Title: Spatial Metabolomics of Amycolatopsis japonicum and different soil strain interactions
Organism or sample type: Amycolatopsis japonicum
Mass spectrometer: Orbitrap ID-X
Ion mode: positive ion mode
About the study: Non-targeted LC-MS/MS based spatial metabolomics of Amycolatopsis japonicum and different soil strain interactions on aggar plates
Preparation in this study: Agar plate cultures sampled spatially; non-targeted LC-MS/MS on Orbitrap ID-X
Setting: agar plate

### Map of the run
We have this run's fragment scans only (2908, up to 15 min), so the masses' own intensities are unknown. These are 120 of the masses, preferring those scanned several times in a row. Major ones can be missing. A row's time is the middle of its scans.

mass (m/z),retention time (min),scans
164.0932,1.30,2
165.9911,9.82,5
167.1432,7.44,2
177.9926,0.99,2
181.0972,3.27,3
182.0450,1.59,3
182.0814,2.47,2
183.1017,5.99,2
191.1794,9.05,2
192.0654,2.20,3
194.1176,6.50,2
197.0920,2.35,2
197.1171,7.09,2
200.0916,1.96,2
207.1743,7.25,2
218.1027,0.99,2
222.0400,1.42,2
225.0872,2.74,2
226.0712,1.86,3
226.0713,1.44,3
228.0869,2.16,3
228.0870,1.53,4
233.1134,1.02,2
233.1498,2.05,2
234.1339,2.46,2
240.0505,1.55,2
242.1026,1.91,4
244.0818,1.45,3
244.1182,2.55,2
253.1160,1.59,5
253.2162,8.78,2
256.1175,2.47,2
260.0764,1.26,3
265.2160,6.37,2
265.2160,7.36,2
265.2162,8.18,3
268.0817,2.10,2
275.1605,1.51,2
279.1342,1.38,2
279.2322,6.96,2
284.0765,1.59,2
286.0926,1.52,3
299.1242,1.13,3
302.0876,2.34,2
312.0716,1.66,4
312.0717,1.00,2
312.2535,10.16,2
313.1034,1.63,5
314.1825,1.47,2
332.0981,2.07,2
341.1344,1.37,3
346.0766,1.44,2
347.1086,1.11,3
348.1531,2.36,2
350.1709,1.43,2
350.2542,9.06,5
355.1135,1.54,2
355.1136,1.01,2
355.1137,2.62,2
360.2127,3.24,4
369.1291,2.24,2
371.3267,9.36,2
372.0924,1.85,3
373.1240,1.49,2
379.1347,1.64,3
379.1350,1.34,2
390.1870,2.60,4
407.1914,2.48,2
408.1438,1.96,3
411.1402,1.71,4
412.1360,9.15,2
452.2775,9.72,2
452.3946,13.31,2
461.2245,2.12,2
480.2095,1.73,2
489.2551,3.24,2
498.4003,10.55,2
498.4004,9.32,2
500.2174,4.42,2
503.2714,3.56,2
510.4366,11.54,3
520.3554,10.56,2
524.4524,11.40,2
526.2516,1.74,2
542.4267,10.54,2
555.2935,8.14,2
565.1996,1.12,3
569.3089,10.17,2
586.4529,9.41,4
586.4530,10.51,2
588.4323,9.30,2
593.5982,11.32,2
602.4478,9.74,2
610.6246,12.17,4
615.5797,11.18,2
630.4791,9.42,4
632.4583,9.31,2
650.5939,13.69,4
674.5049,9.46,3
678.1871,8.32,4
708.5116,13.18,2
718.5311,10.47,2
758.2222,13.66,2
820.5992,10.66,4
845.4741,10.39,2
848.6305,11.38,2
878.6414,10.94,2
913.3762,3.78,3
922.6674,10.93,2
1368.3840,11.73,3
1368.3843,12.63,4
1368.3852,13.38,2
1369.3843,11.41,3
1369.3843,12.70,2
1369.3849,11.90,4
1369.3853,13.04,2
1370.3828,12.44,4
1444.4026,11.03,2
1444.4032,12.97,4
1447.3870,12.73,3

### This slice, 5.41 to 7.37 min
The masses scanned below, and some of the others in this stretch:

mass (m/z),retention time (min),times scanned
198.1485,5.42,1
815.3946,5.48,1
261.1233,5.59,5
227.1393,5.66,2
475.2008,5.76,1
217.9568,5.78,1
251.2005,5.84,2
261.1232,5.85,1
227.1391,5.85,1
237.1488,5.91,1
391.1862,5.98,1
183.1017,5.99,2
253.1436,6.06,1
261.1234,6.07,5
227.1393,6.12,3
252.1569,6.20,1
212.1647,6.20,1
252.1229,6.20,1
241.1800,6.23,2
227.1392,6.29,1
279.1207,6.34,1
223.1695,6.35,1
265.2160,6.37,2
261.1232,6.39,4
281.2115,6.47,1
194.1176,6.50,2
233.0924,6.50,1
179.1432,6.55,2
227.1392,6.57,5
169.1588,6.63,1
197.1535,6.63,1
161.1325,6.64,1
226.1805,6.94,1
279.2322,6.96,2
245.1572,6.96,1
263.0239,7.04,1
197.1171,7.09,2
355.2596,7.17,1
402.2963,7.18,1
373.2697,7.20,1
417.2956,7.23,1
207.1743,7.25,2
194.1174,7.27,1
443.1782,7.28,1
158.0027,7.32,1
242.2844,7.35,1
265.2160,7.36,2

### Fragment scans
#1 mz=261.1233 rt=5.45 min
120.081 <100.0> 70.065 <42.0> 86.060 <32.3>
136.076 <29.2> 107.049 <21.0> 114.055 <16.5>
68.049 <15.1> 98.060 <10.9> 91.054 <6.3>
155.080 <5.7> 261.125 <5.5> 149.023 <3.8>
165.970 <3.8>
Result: Ion formula C14H17N2O3+; adduct and structure open. (p = 1.00). Likely class: Carboxylic acids and derivatives.
Annotated peaks:
68.049: C4H6N+
70.065: C4H8N+
86.060: C4H8NO+
91.054: C7H7+
98.060: C5H8NO+
107.049: C7H7O+
114.055: C5H8NO2+
120.081: C8H10N+
136.076: C8H10NO+
155.080: C7H11N2O2+
261.125: C14H17N2O3+ (precursor)

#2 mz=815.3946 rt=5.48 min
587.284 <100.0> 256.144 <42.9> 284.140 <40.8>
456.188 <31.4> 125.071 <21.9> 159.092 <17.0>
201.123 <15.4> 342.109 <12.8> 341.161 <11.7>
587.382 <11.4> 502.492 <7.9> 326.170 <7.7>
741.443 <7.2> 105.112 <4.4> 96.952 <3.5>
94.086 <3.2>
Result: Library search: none. Formula: undetermined. Low-mass fragments fit 159.092 C10H11N2+, 125.071 C6H9N2O+.

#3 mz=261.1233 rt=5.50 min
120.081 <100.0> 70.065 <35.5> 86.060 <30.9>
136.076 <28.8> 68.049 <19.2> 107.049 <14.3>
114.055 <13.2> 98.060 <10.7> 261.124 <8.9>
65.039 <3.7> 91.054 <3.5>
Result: C14H17N2O3+; most likely C14H16N2O3 as [M+H]+. No structure assigned. (p = 0.94).
Annotated peaks:
68.049: C4H6N+
70.065: C4H8N+
86.060: C4H8NO+
98.060: C5H8NO+
107.049: C7H7O+
114.055: C5H8NO2+
120.081: C8H10N+
136.076: C8H10NO+
261.124: C14H17N2O3+ (precursor)

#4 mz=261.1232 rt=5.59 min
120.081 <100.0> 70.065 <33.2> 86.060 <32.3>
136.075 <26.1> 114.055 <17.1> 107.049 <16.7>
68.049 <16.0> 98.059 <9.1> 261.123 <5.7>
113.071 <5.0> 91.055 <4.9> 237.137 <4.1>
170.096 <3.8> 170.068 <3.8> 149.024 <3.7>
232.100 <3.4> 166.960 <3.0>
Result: Ion formula C14H17N2O3+; adduct and structure open. (p = 1.00). Likely class: Carboxylic acids and derivatives.
Annotated peaks:
68.049: C4H6N+
70.065: C4H8N+
86.060: C4H8NO+
91.055: C7H7+
98.059: C5H8NO+
107.049: C7H7O+
113.071: C5H9N2O+
114.055: C5H8NO2+
120.081: C8H10N+
136.075: C8H10NO+
261.123: C14H17N2O3+ (precursor)

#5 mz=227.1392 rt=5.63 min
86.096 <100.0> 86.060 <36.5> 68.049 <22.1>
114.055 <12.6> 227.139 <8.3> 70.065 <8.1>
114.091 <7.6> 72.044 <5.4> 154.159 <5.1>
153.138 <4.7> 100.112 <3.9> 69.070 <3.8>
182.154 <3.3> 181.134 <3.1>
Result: Tentative: cyclo(L-Leu-L-4-Hyp) (C11H18N2O3, [M+H]+), CC(C)CC1NC(=O)C2CC(O)CN2C1=O, or a close isomer.
Annotated peaks:
68.049: C4H6N+
86.060: C4H8NO+
86.096: C5H12N+
114.055: C5H8NO2+
114.091: C6H12NO+
153.138: C9H17N2+ (C2H2O3 lost)
181.134: C10H17N2O+ (CH2O2 lost)
227.139: C11H19N2O3+ (precursor)

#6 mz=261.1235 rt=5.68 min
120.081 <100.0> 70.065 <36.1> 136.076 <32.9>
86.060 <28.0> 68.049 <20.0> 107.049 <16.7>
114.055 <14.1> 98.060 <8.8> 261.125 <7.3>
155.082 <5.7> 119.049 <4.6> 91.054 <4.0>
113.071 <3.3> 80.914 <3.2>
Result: Ion formula C14H17N2O3+; adduct and structure open. (p = 1.00). Likely class: Carboxylic acids and derivatives.
Annotated peaks:
68.049: C4H6N+
70.065: C4H8N+
86.060: C4H8NO+
91.054: C7H7+
98.060: C5H8NO+
107.049: C7H7O+
114.055: C5H8NO2+
119.049: C8H7O+
120.081: C8H10N+
136.076: C8H10NO+
155.082: C7H11N2O2+
261.125: C14H17N2O3+ (precursor)

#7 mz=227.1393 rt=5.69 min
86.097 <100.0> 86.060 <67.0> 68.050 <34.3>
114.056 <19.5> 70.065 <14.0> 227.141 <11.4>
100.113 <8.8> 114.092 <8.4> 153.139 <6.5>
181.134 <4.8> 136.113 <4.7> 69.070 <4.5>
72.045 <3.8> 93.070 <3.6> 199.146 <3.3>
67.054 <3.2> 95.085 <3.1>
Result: C11H18N2O3, [M+H]+: cyclo(L-Leu-L-4-Hyp) or an isomer (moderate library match). CC(C)CC1NC(=O)C2CC(O)CN2C1=O.
Annotated peaks:
68.050: C4H6N+
86.060: C4H8NO+
86.097: C5H12N+
114.056: C5H8NO2+
114.092: C6H12NO+
136.113: C9H14N+ (C2H5NO3 lost)
153.139: C9H17N2+ (C2H2O3 lost)
181.134: C10H17N2O+ (CH2O2 lost)
227.141: C11H19N2O3+ (precursor)

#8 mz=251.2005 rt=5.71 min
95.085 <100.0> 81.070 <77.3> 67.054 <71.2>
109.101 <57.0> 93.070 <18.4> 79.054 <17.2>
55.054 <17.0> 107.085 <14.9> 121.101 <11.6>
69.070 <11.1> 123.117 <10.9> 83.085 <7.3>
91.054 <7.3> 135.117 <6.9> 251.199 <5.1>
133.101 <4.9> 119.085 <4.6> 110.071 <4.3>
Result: Ion formula C16H27O2+; adduct and structure open. (p = 1.00).
Annotated peaks:
55.054: C4H7+
67.054: C5H7+
69.070: C5H9+
79.054: C6H7+
81.070: C6H9+
83.085: C6H11+
91.054: C7H7+
93.070: C7H9+
95.085: C7H11+
107.085: C8H11+
109.101: C8H13+
119.085: C9H11+
121.101: C9H13+
123.117: C9H15+
133.101: C10H13+
135.117: C10H15+
251.199: C16H27O2+ (precursor)

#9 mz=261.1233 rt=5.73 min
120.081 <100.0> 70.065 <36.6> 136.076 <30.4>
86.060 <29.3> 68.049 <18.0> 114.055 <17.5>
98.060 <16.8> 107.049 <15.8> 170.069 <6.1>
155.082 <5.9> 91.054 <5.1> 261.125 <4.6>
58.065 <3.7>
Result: Ion formula C14H17N2O3+; adduct and structure open. (p = 1.00). Likely class: Carboxylic acids and derivatives.
Annotated peaks:
68.049: C4H6N+
70.065: C4H8N+
86.060: C4H8NO+
91.054: C7H7+
98.060: C5H8NO+
107.049: C7H7O+
114.055: C5H8NO2+
120.081: C8H10N+
136.076: C8H10NO+
155.082: C7H11N2O2+
261.125: C14H17N2O3+ (precursor)

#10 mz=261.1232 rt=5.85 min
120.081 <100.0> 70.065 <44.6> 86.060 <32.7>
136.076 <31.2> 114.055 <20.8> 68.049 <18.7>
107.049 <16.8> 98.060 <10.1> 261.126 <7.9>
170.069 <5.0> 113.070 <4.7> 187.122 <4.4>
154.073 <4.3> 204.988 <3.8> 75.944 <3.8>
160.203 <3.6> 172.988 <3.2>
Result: Ion formula C14H17N2O3+; adduct and structure open. (p = 1.00). Likely class: Carboxylic acids and derivatives.
Annotated peaks:
68.049: C4H6N+
70.065: C4H8N+
86.060: C4H8NO+
98.060: C5H8NO+
107.049: C7H7O+
113.070: C5H9N2O+
114.055: C5H8NO2+
120.081: C8H10N+
136.076: C8H10NO+

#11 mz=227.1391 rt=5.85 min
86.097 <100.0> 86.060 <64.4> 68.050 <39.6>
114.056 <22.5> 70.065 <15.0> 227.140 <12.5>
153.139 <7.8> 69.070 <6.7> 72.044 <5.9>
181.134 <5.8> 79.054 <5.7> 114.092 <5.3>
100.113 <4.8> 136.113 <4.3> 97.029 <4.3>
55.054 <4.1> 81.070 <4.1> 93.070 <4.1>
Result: Level 3: C11H18N2O3 | [M+H]+ | cyclo(L-Leu-L-4-Hyp) or isomer | C1C(O)CC2C(=O)NC(CC(C)C)C(=O)N12. (Carboxylic acids and derivatives).
Annotated peaks:
68.050: C4H6N+
69.070: C5H9+
70.065: C4H8N+
72.044: C3H6NO+
81.070: C6H9+
86.060: C4H8NO+
86.097: C5H12N+
93.070: C7H9+
114.056: C5H8NO2+
114.092: C6H12NO+
153.139: C9H17N2+ (C2H2O3 lost)
227.140: C11H19N2O3+ (precursor)

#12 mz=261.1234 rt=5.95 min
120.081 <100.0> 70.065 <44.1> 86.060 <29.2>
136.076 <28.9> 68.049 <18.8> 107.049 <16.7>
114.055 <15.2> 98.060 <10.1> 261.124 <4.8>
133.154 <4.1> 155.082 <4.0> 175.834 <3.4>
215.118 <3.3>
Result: C14H17N2O3+; most likely C14H16N2O3 as [M+H]+. No structure assigned. (p = 0.94). Likely class: Carboxylic acids and derivatives.
Annotated peaks:
68.049: C4H6N+
70.065: C4H8N+
86.060: C4H8NO+
98.060: C5H8NO+
107.049: C7H7O+
114.055: C5H8NO2+
120.081: C8H10N+
136.076: C8H10NO+
261.124: C14H17N2O3+ (precursor)

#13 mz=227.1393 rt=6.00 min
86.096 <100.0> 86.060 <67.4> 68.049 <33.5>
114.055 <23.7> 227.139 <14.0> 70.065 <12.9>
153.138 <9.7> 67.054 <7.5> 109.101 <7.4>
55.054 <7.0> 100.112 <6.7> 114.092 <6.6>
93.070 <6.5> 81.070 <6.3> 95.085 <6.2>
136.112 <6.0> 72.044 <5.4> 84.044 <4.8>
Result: Tentative: cyclo(L-Leu-L-4-Hyp) (C11H18N2O3, [M+H]+), O=C1C(CC(C)C)NC(=O)C2CC(O)CN12, or a close isomer. Belongs to Organic acids and derivatives / Carboxylic acids and derivatives.
Annotated peaks:
67.054: C5H7+
68.049: C4H6N+
70.065: C4H8N+
72.044: C3H6NO+
81.070: C6H9+
86.060: C4H8NO+
86.096: C5H12N+
93.070: C7H9+
114.055: C5H8NO2+
114.092: C6H12NO+
136.112: C9H14N+ (C2H5NO3 lost)
153.138: C9H17N2+ (C2H2O3 lost)
227.139: C11H19N2O3+ (precursor)

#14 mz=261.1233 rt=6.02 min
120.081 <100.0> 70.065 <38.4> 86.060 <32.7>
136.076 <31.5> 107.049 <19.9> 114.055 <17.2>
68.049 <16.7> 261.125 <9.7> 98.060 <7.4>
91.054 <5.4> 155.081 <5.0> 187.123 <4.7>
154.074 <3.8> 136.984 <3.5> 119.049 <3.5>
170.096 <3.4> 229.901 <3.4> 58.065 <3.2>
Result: Ion formula C14H17N2O3+; adduct and structure open. (p = 1.00). Likely class: Carboxylic acids and derivatives.
Annotated peaks:
68.049: C4H6N+
70.065: C4H8N+
86.060: C4H8NO+
91.054: C7H7+
98.060: C5H8NO+
107.049: C7H7O+
114.055: C5H8NO2+
120.081: C8H10N+
136.076: C8H10NO+
155.081: C7H11N2O2+
187.123: C12H15N2+ (C2H2O3 lost)
261.125: C14H17N2O3+ (precursor)

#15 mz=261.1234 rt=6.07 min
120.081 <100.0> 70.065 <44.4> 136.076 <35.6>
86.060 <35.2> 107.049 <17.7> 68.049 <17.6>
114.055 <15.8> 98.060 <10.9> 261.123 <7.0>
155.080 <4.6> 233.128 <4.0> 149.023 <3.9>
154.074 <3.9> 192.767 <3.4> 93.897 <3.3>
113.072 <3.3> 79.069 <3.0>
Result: Ion formula C14H17N2O3+; adduct and structure open. (p = 1.00). Likely class: Carboxylic acids and derivatives.
Annotated peaks:
68.049: C4H6N+
70.065: C4H8N+
86.060: C4H8NO+
98.060: C5H8NO+
107.049: C7H7O+
114.055: C5H8NO2+
120.081: C8H10N+
136.076: C8H10NO+
261.123: C14H17N2O3+ (precursor)

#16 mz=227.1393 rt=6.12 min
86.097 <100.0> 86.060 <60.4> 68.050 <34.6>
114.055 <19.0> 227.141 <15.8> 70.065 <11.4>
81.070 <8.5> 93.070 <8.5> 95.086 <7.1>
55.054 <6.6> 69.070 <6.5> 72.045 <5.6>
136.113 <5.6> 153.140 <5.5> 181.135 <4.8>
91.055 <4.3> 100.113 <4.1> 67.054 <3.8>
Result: C11H18N2O3, [M+H]+: cyclo(L-Leu-L-4-Hyp) or an isomer (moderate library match). CC(C)CC1NC(=O)C2CC(O)CN2C1=O.
Annotated peaks:
67.054: C5H7+
68.050: C4H6N+
69.070: C5H9+
70.065: C4H8N+
72.045: C3H6NO+
81.070: C6H9+
86.060: C4H8NO+
86.097: C5H12N+
93.070: C7H9+
114.055: C5H8NO2+
136.113: C9H14N+ (C2H5NO3 lost)
227.141: C11H19N2O3+ (precursor)

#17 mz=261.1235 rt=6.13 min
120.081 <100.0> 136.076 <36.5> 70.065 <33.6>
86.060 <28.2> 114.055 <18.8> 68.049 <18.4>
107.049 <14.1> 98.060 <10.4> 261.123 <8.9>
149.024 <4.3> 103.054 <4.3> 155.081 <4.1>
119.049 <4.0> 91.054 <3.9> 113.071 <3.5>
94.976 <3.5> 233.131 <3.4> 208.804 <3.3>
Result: Ion formula C14H17N2O3+; adduct and structure open. (p = 1.00). Likely class: Carboxylic acids and derivatives.
Annotated peaks:
68.049: C4H6N+
70.065: C4H8N+
86.060: C4H8NO+
98.060: C5H8NO+
103.054: C8H7+
107.049: C7H7O+
114.055: C5H8NO2+
120.081: C8H10N+
136.076: C8H10NO+
149.024: C8H5O3+
155.081: C7H11N2O2+
261.123: C14H17N2O3+ (precursor)

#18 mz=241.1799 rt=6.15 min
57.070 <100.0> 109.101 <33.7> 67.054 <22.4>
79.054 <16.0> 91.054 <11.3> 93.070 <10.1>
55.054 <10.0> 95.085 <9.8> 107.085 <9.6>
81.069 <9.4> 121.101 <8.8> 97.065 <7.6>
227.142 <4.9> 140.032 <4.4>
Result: C14H25O3+; most likely C14H24O3 as [M+H]+. No structure assigned. (p = 0.75).
Annotated peaks:
55.054: C4H7+
57.070: C4H9+
67.054: C5H7+
79.054: C6H7+
81.069: C6H9+
91.054: C7H7+
93.070: C7H9+
95.085: C7H11+
97.065: C6H9O+
107.085: C8H11+
109.101: C8H13+
121.101: C9H13+

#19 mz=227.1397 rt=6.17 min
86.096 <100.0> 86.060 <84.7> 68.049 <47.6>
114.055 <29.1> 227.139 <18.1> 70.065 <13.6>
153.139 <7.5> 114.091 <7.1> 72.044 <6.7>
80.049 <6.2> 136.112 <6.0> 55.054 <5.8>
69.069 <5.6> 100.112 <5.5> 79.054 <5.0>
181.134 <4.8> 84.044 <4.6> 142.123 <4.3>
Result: Formula C11H18N2O3, ion [M+H]+. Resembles cyclo(L-Leu-L-4-Hyp) (CC(C)CC1NC(=O)C2CC(O)CN2C1=O) but not peak for peak; possibly an isomer.
Annotated peaks:
68.049: C4H6N+
69.069: C5H9+
70.065: C4H8N+
72.044: C3H6NO+
80.049: C5H6N+
86.060: C4H8NO+
86.096: C5H12N+
114.055: C5H8NO2+
114.091: C6H12NO+
136.112: C9H14N+ (C2H5NO3 lost)
153.139: C9H17N2+ (C2H2O3 lost)
181.134: C10H17N2O+ (CH2O2 lost)
227.139: C11H19N2O3+ (precursor)

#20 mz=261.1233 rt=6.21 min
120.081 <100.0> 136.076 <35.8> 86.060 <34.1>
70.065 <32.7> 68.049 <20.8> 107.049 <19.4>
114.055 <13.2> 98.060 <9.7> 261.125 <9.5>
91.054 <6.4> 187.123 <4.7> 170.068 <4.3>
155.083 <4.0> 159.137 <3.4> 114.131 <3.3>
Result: C14H17N2O3+; most likely C14H16N2O3 as [M+H]+. No structure assigned. (p = 0.94).
Annotated peaks:
68.049: C4H6N+
70.065: C4H8N+
86.060: C4H8NO+
91.054: C7H7+
98.060: C5H8NO+
107.049: C7H7O+
114.055: C5H8NO2+
120.081: C8H10N+
136.076: C8H10NO+
187.123: C12H15N2+ (C2H2O3 lost)
261.125: C14H17N2O3+ (precursor)

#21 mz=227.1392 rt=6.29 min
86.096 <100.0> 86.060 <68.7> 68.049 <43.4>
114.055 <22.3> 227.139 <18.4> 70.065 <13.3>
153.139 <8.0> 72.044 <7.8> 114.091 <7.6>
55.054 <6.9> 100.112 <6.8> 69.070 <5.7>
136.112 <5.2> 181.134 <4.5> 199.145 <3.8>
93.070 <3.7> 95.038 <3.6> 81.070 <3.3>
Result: Tentative: cyclo(L-Leu-L-4-Hyp) (C11H18N2O3, [M+H]+), C12CC(O)CN1C(=O)C(CC(C)C)NC2=O, or a close isomer.
Annotated peaks:
68.049: C4H6N+
86.060: C4H8NO+
86.096: C5H12N+
114.055: C5H8NO2+
114.091: C6H12NO+
136.112: C9H14N+ (C2H5NO3 lost)
153.139: C9H17N2+ (C2H2O3 lost)
227.139: C11H19N2O3+ (precursor)

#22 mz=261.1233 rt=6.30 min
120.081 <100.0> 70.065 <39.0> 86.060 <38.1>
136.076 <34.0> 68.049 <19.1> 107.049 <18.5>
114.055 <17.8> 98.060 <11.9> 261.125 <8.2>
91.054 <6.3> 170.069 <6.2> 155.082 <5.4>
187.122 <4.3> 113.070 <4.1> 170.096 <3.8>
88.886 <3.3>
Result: Ion formula C14H17N2O3+; adduct and structure open. (p = 1.00). Likely class: Carboxylic acids and derivatives.
Annotated peaks:
68.049: C4H6N+
70.065: C4H8N+
86.060: C4H8NO+
91.054: C7H7+
98.060: C5H8NO+
107.049: C7H7O+
113.070: C5H9N2O+
114.055: C5H8NO2+
120.081: C8H10N+
136.076: C8H10NO+
155.082: C7H11N2O2+
187.122: C12H15N2+ (C2H2O3 lost)
261.125: C14H17N2O3+ (precursor)

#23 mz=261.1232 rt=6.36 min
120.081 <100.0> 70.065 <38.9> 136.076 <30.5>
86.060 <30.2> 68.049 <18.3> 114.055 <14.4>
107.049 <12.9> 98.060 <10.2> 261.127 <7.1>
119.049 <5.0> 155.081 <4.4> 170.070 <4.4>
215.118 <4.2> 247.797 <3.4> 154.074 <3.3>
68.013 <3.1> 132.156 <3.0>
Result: Ion formula C14H17N2O3+; adduct and structure open. (p = 1.00). Likely class: Carboxylic acids and derivatives.
Annotated peaks:
68.049: C4H6N+
70.065: C4H8N+
86.060: C4H8NO+
98.060: C5H8NO+
107.049: C7H7O+
114.055: C5H8NO2+
119.049: C8H7O+
120.081: C8H10N+
136.076: C8H10NO+
155.081: C7H11N2O2+
215.118: C13H15N2O+ (CH2O2 lost)

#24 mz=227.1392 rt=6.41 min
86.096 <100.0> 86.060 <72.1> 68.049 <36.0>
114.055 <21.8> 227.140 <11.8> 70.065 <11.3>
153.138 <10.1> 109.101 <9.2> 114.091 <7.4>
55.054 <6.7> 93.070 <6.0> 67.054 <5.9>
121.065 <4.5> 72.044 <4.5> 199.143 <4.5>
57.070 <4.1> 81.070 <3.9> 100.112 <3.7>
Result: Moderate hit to cyclo(L-Leu-L-4-Hyp), CC(C)CC1NC(=O)C2CC(O)CN2C1=O; C11H18N2O3 as [M+H]+. The formula is firmer than the structure. Belongs to Organic acids and derivatives / Carboxylic acids and derivatives.
Annotated peaks:
68.049: C4H6N+
86.060: C4H8NO+
86.096: C5H12N+
114.055: C5H8NO2+
114.091: C6H12NO+
153.138: C9H17N2+ (C2H2O3 lost)
199.143: C10H19N2O2+ (CO lost)
227.140: C11H19N2O3+ (precursor)

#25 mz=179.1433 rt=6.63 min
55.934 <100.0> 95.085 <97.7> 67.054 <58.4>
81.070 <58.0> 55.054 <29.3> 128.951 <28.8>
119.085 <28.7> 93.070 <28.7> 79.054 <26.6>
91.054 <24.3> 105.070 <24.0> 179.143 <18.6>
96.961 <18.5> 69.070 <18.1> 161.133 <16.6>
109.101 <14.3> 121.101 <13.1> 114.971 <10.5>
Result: C12H19O+; most likely C12H18O as [M+H]+. No structure assigned. (p = 0.78).
Annotated peaks:
55.054: C4H7+
67.054: C5H7+
69.070: C5H9+
79.054: C6H7+
81.070: C6H9+ (C6H10O lost)
91.054: C7H7+ (C5H12O lost)
93.070: C7H9+ (C5H10O lost)
95.085: C7H11+ (C5H8O lost)
105.070: C8H9+ (C4H10O lost)
109.101: C8H13+ (C4H6O lost)
119.085: C9H11+ (C3H8O lost)
121.101: C9H13+ (C3H6O lost)
161.133: C12H17+ (H2O lost)
179.143: C12H19O+ (precursor)

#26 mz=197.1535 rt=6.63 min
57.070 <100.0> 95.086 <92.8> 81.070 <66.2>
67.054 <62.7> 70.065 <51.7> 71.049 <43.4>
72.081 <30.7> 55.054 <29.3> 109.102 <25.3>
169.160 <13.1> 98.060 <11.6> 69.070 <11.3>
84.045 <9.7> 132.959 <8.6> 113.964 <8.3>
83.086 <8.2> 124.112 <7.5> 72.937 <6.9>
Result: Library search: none. Formula: undetermined. Low-mass fragments fit 124.112 C8H14N+, 95.086 C7H11+, 83.086 C6H11+, 81.070 C6H9+, 71.049 C4H7O+, 69.070 C5H9+, 67.054 C5H7+, 57.070 C4H9+, 55.054 C4H7+.

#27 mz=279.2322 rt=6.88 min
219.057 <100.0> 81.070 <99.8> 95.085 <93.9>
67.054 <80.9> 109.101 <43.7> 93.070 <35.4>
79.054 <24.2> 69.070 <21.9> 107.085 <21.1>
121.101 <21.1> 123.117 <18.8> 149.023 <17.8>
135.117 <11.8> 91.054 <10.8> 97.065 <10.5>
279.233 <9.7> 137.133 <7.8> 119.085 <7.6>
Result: Ion formula C18H31O2+; adduct and structure open. (p = 1.00).
Annotated peaks:
67.054: C5H7+
69.070: C5H9+
79.054: C6H7+
81.070: C6H9+
91.054: C7H7+
93.070: C7H9+
95.085: C7H11+
97.065: C6H9O+
107.085: C8H11+
109.101: C8H13+
119.085: C9H11+
121.101: C9H13+
123.117: C9H15+
135.117: C10H15+
137.133: C10H17+
279.233: C18H31O2+ (precursor)

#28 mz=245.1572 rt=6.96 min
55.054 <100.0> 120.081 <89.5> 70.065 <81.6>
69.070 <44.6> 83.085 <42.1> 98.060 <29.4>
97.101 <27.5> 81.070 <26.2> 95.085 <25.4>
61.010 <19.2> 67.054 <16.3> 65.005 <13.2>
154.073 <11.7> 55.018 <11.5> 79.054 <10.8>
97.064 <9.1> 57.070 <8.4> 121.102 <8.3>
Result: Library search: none. Formula: undetermined. Low-mass fragments fit 97.101 C7H13+, 97.064 C6H9O+, 95.085 C7H11+, 83.085 C6H11+, 81.070 C6H9+, 69.070 C5H9+, 67.054 C5H7+, 57.070 C4H9+, 55.054 C4H7+, 55.018 C3H3O+.

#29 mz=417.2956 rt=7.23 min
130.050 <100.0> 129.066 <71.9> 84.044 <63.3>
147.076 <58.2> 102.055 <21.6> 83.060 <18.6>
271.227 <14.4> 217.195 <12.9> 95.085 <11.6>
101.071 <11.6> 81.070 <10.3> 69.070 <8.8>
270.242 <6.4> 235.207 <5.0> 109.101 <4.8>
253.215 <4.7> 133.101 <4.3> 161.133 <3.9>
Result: C21H41N2O6+; most likely C21H40N2O6 as [M+H]+. No structure assigned. (p = 0.84). Likely class: Carboxylic acids and derivatives.
Annotated peaks:
69.070: C5H9+
81.070: C6H9+
83.060: C4H7N2+
84.044: C4H6NO+
95.085: C7H11+
101.071: C4H9N2O+
102.055: C4H8NO2+
109.101: C8H13+
129.066: C5H9N2O2+
130.050: C5H8NO3+
133.101: C10H13+
147.076: C5H11N2O3+
217.195: C16H25+
253.215: C16H29O2+
270.242: C16H32NO2+
271.227: C16H31O3+

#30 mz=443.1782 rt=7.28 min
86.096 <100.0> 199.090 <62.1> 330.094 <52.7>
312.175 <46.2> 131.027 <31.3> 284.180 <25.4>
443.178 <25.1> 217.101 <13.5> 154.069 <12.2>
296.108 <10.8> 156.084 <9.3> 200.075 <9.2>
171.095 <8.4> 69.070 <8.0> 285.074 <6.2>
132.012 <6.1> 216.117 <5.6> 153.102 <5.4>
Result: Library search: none. Formula: undetermined. Low-mass fragments fit 153.102 C8H13N2O+, 86.096 C5H12N+, 69.070 C5H9+.

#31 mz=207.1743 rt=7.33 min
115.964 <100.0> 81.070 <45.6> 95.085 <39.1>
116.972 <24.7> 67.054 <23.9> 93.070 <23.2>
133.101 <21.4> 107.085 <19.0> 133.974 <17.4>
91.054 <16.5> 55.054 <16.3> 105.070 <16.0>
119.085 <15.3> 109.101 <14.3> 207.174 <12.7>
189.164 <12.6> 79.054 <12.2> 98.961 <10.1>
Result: Ion formula C14H23O+; adduct and structure open. (p = 1.00).
Annotated peaks:
55.054: C4H7+
67.054: C5H7+
79.054: C6H7+
81.070: C6H9+
91.054: C7H7+
93.070: C7H9+
95.085: C7H11+
105.070: C8H9+
107.085: C8H11+
109.101: C8H13+ (C6H10O lost)
119.085: C9H11+ (C5H12O lost)
133.101: C10H13+ (C4H10O lost)
189.164: C14H21+ (H2O lost)
207.174: C14H23O+ (precursor)

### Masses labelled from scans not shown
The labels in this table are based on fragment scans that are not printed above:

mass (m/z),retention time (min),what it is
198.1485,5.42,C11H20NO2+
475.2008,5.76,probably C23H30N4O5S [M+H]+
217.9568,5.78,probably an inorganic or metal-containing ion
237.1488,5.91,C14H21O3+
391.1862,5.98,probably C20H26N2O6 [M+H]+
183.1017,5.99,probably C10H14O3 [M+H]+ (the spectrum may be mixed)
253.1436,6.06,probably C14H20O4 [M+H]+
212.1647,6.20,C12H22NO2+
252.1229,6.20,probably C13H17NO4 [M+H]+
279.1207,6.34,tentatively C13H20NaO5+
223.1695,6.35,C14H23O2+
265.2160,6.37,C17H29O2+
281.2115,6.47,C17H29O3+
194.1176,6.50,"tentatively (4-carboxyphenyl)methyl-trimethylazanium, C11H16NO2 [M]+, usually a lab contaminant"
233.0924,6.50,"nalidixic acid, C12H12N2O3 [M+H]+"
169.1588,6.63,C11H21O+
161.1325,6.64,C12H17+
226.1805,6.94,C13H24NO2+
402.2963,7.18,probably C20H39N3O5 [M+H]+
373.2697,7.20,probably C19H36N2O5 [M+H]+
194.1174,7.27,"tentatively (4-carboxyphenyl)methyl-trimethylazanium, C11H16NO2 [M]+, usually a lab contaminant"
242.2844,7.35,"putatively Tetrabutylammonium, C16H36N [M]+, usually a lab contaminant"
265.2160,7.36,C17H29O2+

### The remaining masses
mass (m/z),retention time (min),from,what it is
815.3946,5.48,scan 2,unassigned
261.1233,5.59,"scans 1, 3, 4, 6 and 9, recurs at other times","probably C14H16N2O3 [M+H]+ (perhaps background, or a peak's tail)"
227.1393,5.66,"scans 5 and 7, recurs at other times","tentatively cyclo(L-Leu-L-4-Hyp) or an isomer, C11H18N2O3 [M+H]+ (perhaps background, or a peak's tail)"
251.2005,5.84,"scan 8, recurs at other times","C16H27O2+ (perhaps background, or a peak's tail)"
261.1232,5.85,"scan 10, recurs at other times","C14H17N2O3+ (perhaps background, or a peak's tail)"
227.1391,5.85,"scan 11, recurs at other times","tentatively cyclo(L-Leu-L-4-Hyp) or an isomer, C11H18N2O3 [M+H]+ (perhaps background, or a peak's tail)"
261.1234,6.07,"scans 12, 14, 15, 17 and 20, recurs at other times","probably C14H16N2O3 [M+H]+ (perhaps background, or a peak's tail)"
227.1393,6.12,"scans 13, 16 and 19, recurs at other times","tentatively cyclo(L-Leu-L-4-Hyp) or an isomer, C11H18N2O3 [M+H]+ (perhaps background, or a peak's tail)"
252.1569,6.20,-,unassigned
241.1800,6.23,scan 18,probably C14H24O3 [M+H]+
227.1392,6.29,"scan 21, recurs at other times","tentatively cyclo(L-Leu-L-4-Hyp) or an isomer, C11H18N2O3 [M+H]+ (perhaps background, or a peak's tail)"
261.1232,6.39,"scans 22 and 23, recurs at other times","C14H17N2O3+ (perhaps background, or a peak's tail)"
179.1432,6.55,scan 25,probably C12H18O [M+H]+
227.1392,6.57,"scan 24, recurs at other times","tentatively cyclo(L-Leu-L-4-Hyp) or an isomer, C11H18N2O3 [M+H]+ (perhaps background, or a peak's tail)"
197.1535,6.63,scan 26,unassigned
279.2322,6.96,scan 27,C18H31O2+
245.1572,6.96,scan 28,unassigned
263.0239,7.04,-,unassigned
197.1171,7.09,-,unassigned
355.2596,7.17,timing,probably [M+H-H2O]+ of the molecule that gives 373.2697 (C19H36N2O5)
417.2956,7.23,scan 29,probably C21H40N2O6 [M+H]+
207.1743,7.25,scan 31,C14H23O+
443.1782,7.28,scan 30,unassigned
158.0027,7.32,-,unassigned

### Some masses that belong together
- At 7.20 min, 2 masses probably come from one molecule, C19H36N2O5: 373.2697 [M+H]+ and 355.2596 [M+H-H2O]+.